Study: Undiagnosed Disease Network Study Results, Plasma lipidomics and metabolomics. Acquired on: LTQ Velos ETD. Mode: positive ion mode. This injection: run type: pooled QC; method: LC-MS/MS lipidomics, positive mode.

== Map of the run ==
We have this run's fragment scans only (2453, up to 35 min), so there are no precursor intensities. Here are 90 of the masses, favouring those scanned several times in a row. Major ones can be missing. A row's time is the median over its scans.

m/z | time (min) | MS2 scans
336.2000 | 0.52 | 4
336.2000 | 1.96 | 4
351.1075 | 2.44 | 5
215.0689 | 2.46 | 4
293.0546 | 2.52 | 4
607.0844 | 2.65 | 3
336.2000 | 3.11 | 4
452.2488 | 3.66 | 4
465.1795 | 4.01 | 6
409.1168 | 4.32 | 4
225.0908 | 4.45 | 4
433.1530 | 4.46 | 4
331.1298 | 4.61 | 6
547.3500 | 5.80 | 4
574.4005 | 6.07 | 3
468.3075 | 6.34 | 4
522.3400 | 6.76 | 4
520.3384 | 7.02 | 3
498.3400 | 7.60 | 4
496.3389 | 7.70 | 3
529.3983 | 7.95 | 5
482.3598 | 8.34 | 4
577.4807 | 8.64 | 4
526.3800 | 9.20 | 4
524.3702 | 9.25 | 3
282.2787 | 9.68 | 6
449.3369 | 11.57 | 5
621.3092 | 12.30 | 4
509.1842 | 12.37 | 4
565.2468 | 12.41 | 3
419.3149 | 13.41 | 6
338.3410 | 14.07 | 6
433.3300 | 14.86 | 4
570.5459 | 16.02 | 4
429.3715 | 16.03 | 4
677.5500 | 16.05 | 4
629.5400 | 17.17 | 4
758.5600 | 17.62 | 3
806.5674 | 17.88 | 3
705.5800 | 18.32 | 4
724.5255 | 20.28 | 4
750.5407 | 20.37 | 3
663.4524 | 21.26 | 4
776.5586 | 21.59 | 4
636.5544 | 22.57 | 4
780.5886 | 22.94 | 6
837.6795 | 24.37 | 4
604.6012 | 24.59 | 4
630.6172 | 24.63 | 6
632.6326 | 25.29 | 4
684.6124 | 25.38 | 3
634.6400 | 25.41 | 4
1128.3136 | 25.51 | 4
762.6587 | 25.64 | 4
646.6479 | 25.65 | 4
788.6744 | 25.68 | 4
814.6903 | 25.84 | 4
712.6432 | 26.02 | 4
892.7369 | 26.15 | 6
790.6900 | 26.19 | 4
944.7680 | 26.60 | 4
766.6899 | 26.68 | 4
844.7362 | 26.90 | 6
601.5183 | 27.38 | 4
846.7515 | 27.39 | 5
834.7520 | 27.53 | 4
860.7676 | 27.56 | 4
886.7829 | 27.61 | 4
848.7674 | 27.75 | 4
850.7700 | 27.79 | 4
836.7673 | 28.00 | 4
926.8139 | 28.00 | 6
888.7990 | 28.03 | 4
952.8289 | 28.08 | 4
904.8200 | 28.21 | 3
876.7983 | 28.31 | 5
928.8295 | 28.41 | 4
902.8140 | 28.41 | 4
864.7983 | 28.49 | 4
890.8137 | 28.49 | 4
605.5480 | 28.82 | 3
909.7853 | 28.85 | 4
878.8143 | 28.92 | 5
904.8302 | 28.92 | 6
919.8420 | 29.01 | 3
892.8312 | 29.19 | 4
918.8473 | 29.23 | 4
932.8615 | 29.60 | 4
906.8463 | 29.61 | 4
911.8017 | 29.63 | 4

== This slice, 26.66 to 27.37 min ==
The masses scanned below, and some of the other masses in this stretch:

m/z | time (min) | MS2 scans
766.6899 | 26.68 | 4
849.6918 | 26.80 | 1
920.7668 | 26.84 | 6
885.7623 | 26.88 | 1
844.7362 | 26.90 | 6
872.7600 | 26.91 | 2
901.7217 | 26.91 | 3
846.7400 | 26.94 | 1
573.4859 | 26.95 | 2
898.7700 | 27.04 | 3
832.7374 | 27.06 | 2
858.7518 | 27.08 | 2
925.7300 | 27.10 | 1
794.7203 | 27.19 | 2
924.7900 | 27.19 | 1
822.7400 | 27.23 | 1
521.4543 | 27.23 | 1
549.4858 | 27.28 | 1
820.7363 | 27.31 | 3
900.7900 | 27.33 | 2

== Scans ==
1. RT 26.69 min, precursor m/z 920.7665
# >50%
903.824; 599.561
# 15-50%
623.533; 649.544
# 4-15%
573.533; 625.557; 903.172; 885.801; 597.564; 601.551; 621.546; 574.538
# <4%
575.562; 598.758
Ion formula probably C59H102NO6+.

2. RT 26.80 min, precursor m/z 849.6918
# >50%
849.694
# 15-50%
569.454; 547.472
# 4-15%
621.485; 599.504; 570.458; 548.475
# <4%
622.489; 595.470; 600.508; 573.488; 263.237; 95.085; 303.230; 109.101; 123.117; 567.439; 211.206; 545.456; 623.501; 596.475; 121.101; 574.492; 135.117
Ion formula probably C53H94NaO6+.
Annotated peaks: 849.694: precursor; 621.485: C39H66NaO4+; 599.504: C39H67O4+; 573.488: C37H65O4+; 547.472: C35H63O4+; 303.230: C18H32NaO2+; 263.237: C18H31O+; 211.206: C14H27O+; 123.117: C9H15+; 109.101: C8H13+; 95.085: C7H11+

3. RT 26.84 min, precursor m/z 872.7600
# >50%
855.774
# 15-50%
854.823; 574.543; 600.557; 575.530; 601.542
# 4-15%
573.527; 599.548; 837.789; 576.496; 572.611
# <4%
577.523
Ion formula probably C55H100NO6+. The selected precursor is its M+2 isotope peak.

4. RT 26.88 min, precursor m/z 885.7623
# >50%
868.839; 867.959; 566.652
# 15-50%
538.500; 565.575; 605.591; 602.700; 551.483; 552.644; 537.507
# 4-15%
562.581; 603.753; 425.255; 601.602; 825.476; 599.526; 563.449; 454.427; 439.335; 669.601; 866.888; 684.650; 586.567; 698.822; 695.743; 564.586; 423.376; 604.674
Ion formula probably C55H101N2O6+. This ion alone may not settle the call.

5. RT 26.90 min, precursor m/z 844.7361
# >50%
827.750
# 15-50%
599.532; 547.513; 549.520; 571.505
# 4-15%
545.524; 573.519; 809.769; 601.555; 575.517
Ion formula probably C53H98NO6+. Some main peaks are unassigned, so the spectrum may be mixed.

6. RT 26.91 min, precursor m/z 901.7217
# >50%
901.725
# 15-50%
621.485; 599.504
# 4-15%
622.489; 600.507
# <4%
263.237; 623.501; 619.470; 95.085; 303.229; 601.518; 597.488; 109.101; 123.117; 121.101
Ion formula probably C57H98NaO6+.
Annotated peaks: 901.725: precursor; 599.504: C39H67O4+; 597.488: C39H65O4+; 303.229: C18H32NaO2+; 263.237: C18H31O+; 95.085: C7H11+

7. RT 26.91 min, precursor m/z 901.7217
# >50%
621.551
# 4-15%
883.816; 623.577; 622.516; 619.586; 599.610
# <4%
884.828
The ion is C57H98NaO6+. A better scan would help confirm this.

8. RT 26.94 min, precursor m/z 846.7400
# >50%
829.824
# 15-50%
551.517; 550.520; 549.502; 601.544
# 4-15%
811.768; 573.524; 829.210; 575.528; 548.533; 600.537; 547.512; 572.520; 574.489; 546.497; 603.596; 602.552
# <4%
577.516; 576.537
Ion formula probably C53H98NO6+. The selected precursor is its M+2 isotope peak.

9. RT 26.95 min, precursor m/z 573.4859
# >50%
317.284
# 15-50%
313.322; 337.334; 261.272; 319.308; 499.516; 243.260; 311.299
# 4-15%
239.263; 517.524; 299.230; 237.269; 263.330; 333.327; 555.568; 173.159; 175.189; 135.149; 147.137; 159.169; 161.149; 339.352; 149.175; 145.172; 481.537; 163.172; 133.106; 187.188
Ion formula probably C37H65O4+.

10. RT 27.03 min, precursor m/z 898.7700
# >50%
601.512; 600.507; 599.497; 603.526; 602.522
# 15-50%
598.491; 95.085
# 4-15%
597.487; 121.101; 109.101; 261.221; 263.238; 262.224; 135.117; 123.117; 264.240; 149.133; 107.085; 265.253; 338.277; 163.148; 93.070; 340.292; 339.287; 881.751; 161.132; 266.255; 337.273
The ion is C57H102NO6+. The selected precursor is its M+2 isotope peak.

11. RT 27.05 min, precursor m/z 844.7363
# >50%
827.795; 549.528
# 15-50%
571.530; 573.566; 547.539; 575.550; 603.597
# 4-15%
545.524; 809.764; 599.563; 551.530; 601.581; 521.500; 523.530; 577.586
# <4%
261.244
Ion formula probably C53H98NO6+.

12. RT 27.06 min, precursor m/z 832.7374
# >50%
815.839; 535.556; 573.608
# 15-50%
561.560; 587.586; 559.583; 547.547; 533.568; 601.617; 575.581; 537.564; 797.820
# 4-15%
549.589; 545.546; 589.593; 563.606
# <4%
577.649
Ion formula probably C52H98NO6+.

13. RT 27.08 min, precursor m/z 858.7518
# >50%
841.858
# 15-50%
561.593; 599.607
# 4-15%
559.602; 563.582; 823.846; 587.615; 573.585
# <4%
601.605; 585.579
Ion formula probably C54H100NO6+. A better scan would help confirm this. Some main peaks are unassigned, so the spectrum may be mixed.

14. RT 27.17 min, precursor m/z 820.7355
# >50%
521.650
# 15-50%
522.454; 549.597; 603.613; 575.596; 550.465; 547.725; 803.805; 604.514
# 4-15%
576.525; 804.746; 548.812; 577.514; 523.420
Ion formula probably C51H98NO6+.

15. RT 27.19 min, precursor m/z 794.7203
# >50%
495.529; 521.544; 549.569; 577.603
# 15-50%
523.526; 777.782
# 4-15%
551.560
Ion formula probably C49H96NO6+. A better scan would help confirm this. Some main peaks are unassigned, so the spectrum may be mixed.

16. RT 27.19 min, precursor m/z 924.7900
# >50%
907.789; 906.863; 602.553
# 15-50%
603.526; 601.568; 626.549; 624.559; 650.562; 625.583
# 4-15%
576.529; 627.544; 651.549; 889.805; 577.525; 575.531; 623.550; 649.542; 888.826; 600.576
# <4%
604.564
Ion formula probably C59H104NO6+. The selected precursor is its M+2 isotope peak.

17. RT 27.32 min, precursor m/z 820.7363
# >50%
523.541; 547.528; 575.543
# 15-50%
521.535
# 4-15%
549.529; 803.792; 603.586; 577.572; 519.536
Ion formula probably C51H98NO6+.

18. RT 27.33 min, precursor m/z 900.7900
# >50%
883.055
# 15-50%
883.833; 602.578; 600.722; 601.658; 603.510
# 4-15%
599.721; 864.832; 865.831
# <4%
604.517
Ion formula probably C57H104NO6+. The selected precursor is its M+2 isotope peak.

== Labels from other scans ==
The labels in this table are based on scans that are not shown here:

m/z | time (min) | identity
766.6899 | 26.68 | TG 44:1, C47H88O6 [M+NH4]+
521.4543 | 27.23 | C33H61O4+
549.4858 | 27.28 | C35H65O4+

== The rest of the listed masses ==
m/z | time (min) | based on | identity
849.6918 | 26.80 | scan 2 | tentatively C53H94NaO6+
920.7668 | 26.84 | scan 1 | tentatively C59H102NO6+
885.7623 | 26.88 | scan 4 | tentatively C55H101N2O6+
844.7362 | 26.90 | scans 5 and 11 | tentatively C53H98NO6+ (the spectrum may be mixed)
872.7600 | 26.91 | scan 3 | perhaps an isotope peak of C55H100NO6+
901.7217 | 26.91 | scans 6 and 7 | tentatively C57H98NaO6+
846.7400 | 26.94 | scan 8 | perhaps an isotope peak of C53H98NO6+
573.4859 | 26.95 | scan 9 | tentatively C37H65O4+
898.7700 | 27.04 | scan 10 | perhaps an isotope peak of C57H102NO6+
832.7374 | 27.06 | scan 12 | tentatively C52H98NO6+
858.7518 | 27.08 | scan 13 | tentatively C54H100NO6+ (the spectrum may be mixed)
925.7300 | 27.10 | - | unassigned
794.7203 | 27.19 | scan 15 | tentatively C49H96NO6+ (the spectrum may be mixed)
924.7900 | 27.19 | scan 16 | perhaps an isotope peak of C59H104NO6+
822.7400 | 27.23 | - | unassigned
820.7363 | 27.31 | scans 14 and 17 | tentatively C51H98NO6+
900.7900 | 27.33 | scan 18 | perhaps an isotope peak of C57H104NO6+